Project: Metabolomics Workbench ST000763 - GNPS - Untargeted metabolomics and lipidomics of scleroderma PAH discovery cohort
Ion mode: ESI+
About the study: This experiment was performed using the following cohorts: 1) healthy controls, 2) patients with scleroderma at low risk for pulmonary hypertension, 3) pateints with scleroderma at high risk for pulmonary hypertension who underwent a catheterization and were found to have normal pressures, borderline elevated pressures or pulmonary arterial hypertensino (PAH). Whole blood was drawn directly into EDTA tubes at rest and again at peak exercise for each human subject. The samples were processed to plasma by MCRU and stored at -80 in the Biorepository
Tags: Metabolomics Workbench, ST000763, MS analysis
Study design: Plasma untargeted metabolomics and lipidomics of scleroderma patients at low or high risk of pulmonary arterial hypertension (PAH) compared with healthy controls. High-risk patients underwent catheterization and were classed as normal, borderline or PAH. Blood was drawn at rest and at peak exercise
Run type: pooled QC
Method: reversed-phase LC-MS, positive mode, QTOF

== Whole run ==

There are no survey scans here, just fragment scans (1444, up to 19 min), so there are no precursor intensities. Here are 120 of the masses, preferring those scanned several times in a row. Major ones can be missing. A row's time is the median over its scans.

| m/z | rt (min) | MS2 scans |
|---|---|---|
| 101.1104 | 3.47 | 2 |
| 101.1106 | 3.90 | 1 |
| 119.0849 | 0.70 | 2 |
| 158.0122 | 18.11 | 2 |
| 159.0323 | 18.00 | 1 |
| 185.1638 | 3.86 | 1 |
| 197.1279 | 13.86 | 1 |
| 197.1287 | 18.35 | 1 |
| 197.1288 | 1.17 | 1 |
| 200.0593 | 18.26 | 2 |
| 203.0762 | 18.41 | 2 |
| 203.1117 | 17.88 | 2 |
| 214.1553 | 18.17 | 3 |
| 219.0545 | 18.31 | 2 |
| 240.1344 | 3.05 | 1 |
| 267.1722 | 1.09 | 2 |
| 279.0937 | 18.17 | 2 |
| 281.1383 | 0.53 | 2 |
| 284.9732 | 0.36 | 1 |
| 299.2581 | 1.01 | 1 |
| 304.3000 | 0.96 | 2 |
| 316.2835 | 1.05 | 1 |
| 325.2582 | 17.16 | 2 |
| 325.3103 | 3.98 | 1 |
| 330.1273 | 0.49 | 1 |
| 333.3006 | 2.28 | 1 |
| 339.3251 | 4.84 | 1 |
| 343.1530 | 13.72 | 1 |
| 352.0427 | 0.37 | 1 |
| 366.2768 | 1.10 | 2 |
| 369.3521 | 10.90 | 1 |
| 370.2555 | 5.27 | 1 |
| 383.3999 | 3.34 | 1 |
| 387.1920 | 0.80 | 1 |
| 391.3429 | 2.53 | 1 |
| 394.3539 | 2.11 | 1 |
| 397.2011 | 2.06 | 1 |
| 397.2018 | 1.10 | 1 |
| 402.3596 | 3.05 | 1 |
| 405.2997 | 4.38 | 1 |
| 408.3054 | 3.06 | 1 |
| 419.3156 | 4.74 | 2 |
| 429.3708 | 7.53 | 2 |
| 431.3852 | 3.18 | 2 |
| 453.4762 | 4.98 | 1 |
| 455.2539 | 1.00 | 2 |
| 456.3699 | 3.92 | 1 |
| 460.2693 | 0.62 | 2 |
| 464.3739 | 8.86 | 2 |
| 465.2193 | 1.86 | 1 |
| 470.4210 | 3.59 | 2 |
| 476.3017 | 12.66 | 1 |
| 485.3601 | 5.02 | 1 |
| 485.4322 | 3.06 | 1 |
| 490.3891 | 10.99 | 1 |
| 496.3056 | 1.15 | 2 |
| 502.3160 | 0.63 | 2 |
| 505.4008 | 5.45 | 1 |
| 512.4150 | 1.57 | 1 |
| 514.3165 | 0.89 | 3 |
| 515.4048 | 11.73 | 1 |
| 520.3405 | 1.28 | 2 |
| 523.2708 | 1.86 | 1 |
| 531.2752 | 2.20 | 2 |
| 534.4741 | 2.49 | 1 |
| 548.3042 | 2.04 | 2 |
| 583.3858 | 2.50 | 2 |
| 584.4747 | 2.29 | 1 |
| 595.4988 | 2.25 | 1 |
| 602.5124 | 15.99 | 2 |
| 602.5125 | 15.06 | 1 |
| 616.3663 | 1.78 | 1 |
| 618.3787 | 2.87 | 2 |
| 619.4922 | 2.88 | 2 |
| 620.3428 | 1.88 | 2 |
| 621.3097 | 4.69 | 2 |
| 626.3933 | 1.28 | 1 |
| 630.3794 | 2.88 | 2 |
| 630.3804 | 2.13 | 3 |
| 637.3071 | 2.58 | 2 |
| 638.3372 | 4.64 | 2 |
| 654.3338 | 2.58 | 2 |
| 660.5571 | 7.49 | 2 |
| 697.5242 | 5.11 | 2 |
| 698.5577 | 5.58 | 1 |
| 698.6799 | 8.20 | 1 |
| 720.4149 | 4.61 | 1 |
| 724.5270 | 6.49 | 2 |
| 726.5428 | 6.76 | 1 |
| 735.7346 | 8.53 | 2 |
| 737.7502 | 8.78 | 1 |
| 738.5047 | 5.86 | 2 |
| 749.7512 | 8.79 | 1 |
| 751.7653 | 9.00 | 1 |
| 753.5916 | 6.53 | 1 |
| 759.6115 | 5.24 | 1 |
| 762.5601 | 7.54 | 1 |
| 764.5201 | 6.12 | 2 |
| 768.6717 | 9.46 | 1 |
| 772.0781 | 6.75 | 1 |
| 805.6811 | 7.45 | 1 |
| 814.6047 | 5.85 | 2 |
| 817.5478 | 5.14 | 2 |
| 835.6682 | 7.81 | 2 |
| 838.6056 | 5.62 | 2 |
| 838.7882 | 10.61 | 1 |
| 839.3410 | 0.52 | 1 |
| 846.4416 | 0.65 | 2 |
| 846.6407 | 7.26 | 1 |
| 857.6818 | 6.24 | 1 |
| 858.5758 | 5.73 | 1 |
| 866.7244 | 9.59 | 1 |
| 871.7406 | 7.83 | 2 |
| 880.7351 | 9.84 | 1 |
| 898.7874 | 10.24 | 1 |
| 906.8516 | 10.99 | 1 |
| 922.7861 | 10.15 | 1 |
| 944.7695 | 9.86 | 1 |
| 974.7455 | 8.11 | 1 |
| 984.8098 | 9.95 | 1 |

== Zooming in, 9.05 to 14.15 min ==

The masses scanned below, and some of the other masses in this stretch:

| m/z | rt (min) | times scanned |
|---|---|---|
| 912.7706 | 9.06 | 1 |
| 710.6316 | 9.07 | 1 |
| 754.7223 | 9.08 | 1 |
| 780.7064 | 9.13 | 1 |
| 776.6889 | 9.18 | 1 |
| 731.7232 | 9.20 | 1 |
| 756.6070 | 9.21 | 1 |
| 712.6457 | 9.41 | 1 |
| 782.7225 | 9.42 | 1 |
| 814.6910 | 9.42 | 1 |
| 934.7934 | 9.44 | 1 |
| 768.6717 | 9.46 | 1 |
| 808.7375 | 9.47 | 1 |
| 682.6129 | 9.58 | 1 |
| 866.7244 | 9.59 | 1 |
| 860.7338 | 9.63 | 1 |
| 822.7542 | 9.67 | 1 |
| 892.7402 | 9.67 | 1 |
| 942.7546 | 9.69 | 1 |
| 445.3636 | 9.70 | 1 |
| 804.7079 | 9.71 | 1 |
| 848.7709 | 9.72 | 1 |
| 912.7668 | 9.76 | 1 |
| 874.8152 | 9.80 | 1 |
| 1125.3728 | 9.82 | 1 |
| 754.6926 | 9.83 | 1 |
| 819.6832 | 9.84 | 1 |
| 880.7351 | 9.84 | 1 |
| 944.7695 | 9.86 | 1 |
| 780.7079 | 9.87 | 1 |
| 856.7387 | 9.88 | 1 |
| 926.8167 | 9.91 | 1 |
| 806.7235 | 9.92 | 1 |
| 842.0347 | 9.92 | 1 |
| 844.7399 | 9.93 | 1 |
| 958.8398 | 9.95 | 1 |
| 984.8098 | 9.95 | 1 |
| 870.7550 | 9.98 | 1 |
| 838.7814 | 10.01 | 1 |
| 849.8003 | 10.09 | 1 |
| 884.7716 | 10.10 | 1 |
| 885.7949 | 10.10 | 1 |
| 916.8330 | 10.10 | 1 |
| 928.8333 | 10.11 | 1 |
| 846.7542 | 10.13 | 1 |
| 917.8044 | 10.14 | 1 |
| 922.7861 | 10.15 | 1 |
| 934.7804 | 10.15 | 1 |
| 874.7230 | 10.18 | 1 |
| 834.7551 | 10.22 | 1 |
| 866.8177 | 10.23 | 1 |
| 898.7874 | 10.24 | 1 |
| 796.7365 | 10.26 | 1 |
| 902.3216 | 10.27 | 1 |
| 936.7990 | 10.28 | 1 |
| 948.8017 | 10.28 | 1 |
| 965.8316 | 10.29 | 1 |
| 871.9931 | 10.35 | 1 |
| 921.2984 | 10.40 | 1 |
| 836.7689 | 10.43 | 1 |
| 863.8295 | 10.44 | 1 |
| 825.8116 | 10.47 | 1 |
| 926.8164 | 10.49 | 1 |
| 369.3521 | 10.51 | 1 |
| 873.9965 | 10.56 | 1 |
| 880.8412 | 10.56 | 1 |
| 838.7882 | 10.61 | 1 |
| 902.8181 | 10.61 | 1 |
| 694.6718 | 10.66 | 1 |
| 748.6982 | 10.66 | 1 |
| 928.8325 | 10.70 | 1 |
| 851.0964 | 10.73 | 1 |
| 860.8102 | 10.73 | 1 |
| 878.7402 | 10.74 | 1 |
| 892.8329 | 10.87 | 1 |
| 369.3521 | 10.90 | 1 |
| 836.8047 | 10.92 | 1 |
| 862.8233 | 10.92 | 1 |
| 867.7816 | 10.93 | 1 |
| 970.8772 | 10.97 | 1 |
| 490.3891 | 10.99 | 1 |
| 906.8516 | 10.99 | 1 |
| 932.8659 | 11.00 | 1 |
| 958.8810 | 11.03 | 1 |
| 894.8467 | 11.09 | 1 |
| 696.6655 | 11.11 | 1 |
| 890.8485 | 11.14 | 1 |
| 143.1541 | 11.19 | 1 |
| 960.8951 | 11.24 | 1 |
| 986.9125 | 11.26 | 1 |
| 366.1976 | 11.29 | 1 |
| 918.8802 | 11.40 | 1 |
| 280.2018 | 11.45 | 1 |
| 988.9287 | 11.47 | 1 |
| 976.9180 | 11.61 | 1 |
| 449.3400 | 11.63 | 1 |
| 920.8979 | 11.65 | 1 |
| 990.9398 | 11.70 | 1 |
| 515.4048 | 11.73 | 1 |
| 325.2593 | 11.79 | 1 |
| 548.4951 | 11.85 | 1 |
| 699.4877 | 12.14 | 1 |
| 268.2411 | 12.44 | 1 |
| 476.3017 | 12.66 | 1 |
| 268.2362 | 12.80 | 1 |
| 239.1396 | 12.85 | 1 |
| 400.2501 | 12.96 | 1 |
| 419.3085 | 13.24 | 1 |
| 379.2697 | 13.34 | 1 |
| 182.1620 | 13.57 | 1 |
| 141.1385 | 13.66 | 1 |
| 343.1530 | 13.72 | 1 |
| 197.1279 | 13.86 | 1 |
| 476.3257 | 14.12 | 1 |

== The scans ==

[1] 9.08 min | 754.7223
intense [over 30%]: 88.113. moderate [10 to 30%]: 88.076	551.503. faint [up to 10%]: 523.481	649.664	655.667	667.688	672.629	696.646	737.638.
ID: Fragments with one fitting formula: 88.113 C5H14N+, 88.076 C4H10NO+. Formula: undetermined. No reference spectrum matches.

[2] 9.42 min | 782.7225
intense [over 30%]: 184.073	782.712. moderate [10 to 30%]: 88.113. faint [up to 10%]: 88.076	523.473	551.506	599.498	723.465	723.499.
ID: Fragments with one fitting formula: 88.113 C5H14N+, 88.076 C4H10NO+. Formula: undetermined. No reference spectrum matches.

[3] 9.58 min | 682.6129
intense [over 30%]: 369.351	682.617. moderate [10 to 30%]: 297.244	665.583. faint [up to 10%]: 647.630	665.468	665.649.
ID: Tentative composition C45H80NO3+. This ion alone may not settle the call.
Fragment ions: m/z 297.244 C18H33O3+ | m/z 369.351 C27H45+ | m/z 682.617 C45H80NO3+ precursor

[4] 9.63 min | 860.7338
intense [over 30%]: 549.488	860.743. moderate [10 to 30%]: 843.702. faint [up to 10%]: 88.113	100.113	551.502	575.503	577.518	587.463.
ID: Formula: undetermined. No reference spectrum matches. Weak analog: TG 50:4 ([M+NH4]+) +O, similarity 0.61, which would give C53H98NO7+.

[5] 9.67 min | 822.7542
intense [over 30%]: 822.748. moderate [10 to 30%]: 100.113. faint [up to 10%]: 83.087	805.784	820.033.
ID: Fragments with one fitting formula: 100.113 C6H14N+, 83.087 C6H11+. Formula: undetermined. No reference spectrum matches.

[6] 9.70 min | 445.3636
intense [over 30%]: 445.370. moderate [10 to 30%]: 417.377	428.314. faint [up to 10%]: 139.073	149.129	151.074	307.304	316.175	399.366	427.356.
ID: Fragments with one fitting formula: 149.129 C6H17N2O2+. Formula: undetermined. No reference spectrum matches.

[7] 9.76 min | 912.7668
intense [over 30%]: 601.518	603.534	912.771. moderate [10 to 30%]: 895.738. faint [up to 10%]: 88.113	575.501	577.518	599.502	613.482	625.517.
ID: Tentative composition C57H102NO7+.
Fragment ions: m/z 577.518 C37H69O4+ | m/z 601.518 C39H69O4+ | m/z 603.534 C39H71O4+ | m/z 613.482 C39H65O5+ | m/z 895.738 C57H99O7+ (NH3 lost) | m/z 912.771 C57H102NO7+ precursor

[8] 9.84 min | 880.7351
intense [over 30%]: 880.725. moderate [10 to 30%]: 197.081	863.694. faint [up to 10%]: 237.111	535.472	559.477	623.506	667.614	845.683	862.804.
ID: C56H98NO6+; most likely C56H94O6 as [M+NH4]+. No structure assigned. Likely class: Glycerolipids. A better scan would help confirm this.
Fragment ions: m/z 197.081 C10H13O4+ | m/z 535.472 C34H63O4+ | m/z 623.506 C41H67O4+

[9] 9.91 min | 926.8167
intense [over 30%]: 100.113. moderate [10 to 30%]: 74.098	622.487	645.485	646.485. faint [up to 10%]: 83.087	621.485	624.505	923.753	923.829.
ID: Tentative composition C59H108NO6+. A better scan would help confirm this.
Fragment ions: m/z 83.087 C6H11+

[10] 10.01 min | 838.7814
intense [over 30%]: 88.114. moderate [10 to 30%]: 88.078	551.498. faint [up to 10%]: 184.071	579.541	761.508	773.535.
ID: Tentative composition C52H104NO6+. A better scan would help confirm this.

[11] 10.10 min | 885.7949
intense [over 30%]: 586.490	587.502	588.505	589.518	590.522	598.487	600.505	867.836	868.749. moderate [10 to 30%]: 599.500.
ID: Tentative composition C57H105O6+. This ion alone may not settle the call.

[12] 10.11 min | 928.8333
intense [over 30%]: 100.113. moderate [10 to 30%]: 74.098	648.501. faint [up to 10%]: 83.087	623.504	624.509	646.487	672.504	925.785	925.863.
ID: Tentative composition C59H110NO6+.
Fragment ions: m/z 83.087 C6H11+

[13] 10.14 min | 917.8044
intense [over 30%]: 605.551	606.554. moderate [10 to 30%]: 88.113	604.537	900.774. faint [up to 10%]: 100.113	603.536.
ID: Fragments with one fitting formula: 100.113 C6H14N+, 88.113 C5H14N+. Formula: undetermined. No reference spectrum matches.

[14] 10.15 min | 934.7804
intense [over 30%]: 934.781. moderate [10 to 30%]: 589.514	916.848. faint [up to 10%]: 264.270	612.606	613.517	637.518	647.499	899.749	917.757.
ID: Precursor loses NH3 to 917.757. Formula: undetermined. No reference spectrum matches.

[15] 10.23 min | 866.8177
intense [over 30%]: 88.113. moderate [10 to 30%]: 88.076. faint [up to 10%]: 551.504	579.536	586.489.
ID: Tentative composition C54H108NO6+.

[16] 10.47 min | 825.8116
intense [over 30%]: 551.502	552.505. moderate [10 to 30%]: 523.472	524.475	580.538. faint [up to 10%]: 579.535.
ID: Tentative composition C52H106NO5+. The selected precursor is its M+1 isotope peak.

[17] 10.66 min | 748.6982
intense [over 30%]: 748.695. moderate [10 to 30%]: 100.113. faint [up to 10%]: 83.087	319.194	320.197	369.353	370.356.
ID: Tentative composition C51H90NO2+.
Fragment ions: m/z 369.353 C27H45+ | m/z 748.695 C51H90NO2+ precursor

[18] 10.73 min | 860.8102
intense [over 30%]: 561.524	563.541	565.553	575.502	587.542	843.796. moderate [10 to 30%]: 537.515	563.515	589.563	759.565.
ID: The ion is C55H106NO5+. Likely class: Glycerolipids. A better scan would help confirm this.
Fragment ions: m/z 561.524 C37H69O3+ | m/z 563.541 C37H71O3+ | m/z 575.502 C37H67O4+ | m/z 587.542 C39H71O3+

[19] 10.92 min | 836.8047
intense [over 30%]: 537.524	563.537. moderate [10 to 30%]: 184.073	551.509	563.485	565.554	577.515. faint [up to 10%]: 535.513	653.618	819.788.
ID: The ion is C53H106NO5+. A better scan would help confirm this.

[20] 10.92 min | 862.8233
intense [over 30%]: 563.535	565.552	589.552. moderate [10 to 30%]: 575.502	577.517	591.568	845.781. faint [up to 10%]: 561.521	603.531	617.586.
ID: The ion is C55H108NO5+. A better scan would help confirm this.

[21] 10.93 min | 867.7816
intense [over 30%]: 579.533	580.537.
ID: Tentative composition C55H104NaO5+. This ion alone may not settle the call.

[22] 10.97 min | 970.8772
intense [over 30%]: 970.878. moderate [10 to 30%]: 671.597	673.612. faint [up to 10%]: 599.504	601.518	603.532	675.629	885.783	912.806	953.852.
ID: The ion is C62H116NO6+. Likely class: Glycerolipids.
Fragment ions: m/z 599.504 C39H67O4+ | m/z 601.518 C39H69O4+ | m/z 671.597 C44H79O4+ | m/z 673.612 C44H81O4+ | m/z 675.629 C44H83O4+ | m/z 885.783 C56H103NO6+• | m/z 912.806 C58H106NO6+ (C4H10 lost) | m/z 953.852 C62H113O6+ (NH3 lost) | m/z 970.878 C62H116NO6+ precursor

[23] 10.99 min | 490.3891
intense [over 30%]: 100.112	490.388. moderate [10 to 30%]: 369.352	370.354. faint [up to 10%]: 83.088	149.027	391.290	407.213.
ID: C30H52NO4+; most likely C30H51NO4 as [M+H]+. No structure assigned. Likely class: Steroids and steroid derivatives. A better scan would help confirm this.
Fragment ions: m/z 100.112 C6H14N+ | m/z 369.352 C27H45+ (C3H7NO4 lost) | m/z 490.388 C30H52NO4+ precursor

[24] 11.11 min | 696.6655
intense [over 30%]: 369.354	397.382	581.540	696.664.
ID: [M+NH4]+ of C47H82O2: SE 29:1/18:1, CCCCCCCCC=CCCCCCCCC(=O)OC1CCC2(C)C(=CCC3C2CCC2(C)C(C(C)CCC(CC)C(C)C)CCC32)C1, or an isomer much like it. Likely class: Steroids and steroid derivatives.
Fragment ions: m/z 369.354 C27H45+ | m/z 397.382 C29H49+ | m/z 696.664 C47H86NO2+ precursor
Candidates for C47H82O2 [M+NH4]+, with the chance of each: SE 29:1/18:1, CCCCCCCCC=CCCCCCCCC(=O)OC1CCC2(C)C(=CCC3C2CCC2(C)C(C(C)CCC(CC)C(C)C)CCC32)C1, p=29% | none of these, p=71%

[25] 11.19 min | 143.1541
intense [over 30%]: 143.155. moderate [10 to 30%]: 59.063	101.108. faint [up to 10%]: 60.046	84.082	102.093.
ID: C8H19N2+; most likely C8H18N2 as [M+H]+. No structure assigned. Likely class: Organonitrogen compounds.
Fragment ions: m/z 84.082 C5H10N+ (C3H9N lost) | m/z 101.108 C5H13N2+ (C3H6 lost) | m/z 143.155 C8H19N2+ precursor
Candidates for C8H18N2 [M+H]+, with the chance of each: N,N'-di(propan-2-yl)ethene-1,2-diamine, CC(C)NC=CNC(C)C, p=6% | N,N'-di(propan-2-yl)ethanimidamide, CC(=NC(C)C)NC(C)C, p=6% | none of these, p=88%

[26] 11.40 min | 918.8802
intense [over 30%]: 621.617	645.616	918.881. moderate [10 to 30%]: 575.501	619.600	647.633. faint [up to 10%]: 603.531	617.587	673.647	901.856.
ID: Precursor loses NH3 to 901.856. Formula: undetermined. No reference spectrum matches. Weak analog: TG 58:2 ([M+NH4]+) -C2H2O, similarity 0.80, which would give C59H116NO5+.

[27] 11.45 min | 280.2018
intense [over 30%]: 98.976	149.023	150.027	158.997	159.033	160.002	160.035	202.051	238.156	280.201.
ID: Precursor loses C3H6 to 238.156. Formula: undetermined. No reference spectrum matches.

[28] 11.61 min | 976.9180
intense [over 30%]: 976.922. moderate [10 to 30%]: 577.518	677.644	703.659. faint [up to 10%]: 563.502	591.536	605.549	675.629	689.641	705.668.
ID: Tentative composition C62H120NO6+.

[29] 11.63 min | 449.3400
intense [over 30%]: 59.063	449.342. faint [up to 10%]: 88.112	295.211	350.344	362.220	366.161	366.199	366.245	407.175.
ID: Tentative composition C29H46NaO2+. This ion alone may not settle the call.

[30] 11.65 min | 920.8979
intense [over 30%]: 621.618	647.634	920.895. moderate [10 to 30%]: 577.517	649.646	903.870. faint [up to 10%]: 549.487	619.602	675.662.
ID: Precursor loses NH3 to 903.870. Formula: undetermined. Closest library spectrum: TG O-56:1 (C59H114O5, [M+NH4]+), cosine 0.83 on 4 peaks; too weak to name it.

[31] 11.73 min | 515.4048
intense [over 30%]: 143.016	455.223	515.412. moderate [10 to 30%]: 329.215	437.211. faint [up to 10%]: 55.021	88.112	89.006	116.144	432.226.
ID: Fragments with one fitting formula: 116.144 C7H18N+, 88.112 C5H14N+. Formula: undetermined. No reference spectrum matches.

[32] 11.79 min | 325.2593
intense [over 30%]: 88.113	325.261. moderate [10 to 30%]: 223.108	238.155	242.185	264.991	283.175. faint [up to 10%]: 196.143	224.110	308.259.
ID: Fragments with one fitting formula: 88.113 C5H14N+. Formula: undetermined. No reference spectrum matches.

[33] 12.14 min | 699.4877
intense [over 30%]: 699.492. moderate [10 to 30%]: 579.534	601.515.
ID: Formula candidates: C39H73O6P2+, score 0.25. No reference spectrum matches.

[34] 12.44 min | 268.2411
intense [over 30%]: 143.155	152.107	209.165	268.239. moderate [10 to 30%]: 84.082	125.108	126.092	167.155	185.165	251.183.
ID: Fragments with one fitting formula: 84.082 C5H10N+. Often a marker: 84.082 (lysine or pipecolate immonium); isomers are possible. Formula: undetermined. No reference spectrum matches.

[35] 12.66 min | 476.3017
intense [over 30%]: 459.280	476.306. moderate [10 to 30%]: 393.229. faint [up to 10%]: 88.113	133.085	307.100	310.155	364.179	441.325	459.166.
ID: Fragments with one fitting formula: 88.113 C5H14N+. Formula: undetermined. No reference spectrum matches.

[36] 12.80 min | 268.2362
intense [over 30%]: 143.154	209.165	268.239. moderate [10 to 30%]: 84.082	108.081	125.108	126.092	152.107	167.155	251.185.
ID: Fragments with one fitting formula: 143.154 C8H19N2+. Formula: undetermined. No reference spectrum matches.

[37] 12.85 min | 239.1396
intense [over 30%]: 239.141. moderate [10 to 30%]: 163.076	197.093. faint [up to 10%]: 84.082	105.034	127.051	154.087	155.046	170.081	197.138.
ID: Precursor loses C3H6 to 197.093. Formula candidates: C12H19N2O3+, score 0.32. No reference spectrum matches.

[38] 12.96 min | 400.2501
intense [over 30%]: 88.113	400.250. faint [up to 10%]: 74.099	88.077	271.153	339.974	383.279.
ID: Fragments with one fitting formula: 88.113 C5H14N+. Formula candidates: C21H38NO4S+, score 0.33; C24H34NO4+, score 0.12. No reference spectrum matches.

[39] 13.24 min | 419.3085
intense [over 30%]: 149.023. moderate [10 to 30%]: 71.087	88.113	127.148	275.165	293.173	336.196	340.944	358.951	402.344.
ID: Fragments with one fitting formula: 127.148 C9H19+, 88.113 C5H14N+, 71.087 C5H11+. Formula: undetermined. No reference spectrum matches.

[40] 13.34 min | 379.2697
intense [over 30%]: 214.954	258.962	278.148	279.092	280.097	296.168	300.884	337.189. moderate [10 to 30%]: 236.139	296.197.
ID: Formula: undetermined. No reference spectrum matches.

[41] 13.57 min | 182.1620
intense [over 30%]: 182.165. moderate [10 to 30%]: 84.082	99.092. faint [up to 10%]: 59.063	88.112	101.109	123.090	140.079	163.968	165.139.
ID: Fragments with one fitting formula: 88.112 C5H14N+. Formula: undetermined. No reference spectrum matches.

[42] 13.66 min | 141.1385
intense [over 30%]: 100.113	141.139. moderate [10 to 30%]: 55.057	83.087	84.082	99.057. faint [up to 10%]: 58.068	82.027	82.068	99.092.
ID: Tentative composition C8H17N2+.

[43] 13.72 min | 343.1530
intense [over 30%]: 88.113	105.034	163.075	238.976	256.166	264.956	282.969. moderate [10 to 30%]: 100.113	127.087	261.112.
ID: Fragments with one fitting formula: 127.087 C6H11N2O+, 88.113 C5H14N+. Formula: undetermined. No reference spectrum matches.

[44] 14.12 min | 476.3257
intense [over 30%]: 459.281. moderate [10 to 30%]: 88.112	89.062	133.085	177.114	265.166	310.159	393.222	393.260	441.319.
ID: Fragments with one fitting formula: 88.112 C5H14N+. Formula: undetermined. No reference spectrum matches.

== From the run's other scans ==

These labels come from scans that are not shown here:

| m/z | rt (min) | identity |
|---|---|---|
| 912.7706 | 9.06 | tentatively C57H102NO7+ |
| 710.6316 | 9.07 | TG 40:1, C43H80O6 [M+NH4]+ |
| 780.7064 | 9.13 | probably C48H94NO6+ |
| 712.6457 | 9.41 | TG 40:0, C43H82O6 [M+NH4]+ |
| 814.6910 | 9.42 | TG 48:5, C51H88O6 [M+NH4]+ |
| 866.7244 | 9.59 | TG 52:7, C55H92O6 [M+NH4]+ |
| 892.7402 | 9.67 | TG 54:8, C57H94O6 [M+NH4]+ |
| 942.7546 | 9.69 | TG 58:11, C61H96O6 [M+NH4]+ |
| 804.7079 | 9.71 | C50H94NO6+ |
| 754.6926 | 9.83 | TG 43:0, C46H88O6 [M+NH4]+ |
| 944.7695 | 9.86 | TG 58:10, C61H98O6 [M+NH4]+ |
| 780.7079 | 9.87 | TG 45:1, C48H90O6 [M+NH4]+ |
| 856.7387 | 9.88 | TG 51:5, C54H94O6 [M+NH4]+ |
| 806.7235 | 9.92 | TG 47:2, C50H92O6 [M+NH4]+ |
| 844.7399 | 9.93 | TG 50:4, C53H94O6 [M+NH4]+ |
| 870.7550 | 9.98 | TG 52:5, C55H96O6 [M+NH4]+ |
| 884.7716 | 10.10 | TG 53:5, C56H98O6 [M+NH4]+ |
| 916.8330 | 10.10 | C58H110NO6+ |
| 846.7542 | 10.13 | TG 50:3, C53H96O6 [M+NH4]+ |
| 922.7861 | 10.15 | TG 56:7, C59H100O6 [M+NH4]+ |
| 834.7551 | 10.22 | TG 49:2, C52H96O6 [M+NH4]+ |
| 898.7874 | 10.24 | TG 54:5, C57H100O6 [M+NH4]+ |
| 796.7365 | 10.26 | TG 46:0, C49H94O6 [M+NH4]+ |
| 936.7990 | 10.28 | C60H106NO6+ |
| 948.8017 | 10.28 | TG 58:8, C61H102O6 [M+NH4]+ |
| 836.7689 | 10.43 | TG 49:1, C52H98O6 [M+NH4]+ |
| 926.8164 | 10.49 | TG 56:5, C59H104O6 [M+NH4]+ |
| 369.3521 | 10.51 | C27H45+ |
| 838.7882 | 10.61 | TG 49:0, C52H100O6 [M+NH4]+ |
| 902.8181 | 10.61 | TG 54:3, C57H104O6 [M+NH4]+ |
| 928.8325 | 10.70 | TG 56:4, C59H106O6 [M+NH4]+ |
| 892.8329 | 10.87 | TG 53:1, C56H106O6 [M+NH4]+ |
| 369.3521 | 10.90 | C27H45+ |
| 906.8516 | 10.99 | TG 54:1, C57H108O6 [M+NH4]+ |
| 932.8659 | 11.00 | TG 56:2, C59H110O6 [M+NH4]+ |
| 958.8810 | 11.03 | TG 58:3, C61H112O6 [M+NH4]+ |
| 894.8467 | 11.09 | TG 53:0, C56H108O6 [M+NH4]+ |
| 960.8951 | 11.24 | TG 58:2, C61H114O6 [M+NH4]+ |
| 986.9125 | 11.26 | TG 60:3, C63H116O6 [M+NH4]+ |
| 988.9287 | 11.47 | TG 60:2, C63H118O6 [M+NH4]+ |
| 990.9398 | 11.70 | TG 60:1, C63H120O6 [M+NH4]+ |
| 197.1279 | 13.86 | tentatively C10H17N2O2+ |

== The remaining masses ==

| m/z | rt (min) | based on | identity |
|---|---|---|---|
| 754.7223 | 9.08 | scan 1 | no label |
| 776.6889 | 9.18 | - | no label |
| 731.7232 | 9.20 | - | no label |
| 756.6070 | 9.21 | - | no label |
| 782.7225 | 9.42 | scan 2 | no label |
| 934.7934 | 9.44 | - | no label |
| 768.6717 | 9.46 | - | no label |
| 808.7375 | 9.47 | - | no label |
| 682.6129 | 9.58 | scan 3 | tentatively C45H80NO3+ |
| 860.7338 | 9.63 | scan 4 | no label |
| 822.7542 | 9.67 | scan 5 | no label |
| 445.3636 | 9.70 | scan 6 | no label |
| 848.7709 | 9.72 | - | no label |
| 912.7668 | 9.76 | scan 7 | tentatively C57H102NO7+ |
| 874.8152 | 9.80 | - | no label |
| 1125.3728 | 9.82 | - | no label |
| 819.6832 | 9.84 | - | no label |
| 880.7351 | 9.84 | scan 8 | probably C56H94O6 [M+NH4]+ |
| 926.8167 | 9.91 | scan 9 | tentatively C59H108NO6+ |
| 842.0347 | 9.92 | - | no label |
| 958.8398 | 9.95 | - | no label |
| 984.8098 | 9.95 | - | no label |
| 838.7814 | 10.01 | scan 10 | tentatively C52H104NO6+ |
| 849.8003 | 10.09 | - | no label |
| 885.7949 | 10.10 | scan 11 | tentatively C57H105O6+ |
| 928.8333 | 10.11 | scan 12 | tentatively C59H110NO6+ |
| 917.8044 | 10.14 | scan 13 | no label |
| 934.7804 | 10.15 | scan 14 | no label |
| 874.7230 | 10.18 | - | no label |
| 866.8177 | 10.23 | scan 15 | tentatively C54H108NO6+ |
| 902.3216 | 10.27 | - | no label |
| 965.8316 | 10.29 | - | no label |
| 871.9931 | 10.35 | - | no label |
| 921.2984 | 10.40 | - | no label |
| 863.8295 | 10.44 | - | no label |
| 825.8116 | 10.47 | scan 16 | perhaps an isotope peak of C52H106NO5+ |
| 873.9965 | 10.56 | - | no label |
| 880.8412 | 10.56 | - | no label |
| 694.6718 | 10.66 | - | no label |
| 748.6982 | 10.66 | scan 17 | tentatively C51H90NO2+ |
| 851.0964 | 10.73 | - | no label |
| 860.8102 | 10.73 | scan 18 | probably C55H106NO5+ |
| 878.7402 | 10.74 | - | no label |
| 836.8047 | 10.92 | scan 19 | probably C53H106NO5+ |
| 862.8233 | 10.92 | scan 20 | probably C55H108NO5+ |
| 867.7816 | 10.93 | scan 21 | tentatively C55H104NaO5+ |
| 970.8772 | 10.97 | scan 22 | C62H116NO6+ |
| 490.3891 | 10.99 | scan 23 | probably C30H51NO4 [M+H]+ |
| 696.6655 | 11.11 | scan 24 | SE 29:1/18:1 or an isomer, C47H82O2 [M+NH4]+ |
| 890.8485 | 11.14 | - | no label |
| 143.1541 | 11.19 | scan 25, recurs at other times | probably C8H18N2 [M+H]+ (perhaps background, or a peak's tail) |
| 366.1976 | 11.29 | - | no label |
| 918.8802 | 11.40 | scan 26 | no label |
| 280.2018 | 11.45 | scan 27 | no label |
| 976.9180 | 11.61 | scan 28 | perhaps an isotope peak of C62H120NO6+ |
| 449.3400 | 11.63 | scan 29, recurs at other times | tentatively C29H46NaO2+ (perhaps background, or a peak's tail) |
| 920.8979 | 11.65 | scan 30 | no label |
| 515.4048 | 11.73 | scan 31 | no label |
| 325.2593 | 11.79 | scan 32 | no label |
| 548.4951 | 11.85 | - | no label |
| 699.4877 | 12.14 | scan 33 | no label |
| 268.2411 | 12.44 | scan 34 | no label |
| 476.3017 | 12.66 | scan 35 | no label |
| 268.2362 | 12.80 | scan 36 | no label |
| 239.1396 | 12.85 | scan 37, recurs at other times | no label (perhaps background, or a peak's tail) |
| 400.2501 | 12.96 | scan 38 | no label |
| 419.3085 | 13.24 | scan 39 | no label |
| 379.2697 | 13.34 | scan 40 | no label |
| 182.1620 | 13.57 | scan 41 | no label |
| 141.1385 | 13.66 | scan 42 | tentatively C8H17N2+ |
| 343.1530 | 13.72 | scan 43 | no label |
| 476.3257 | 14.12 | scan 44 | no label |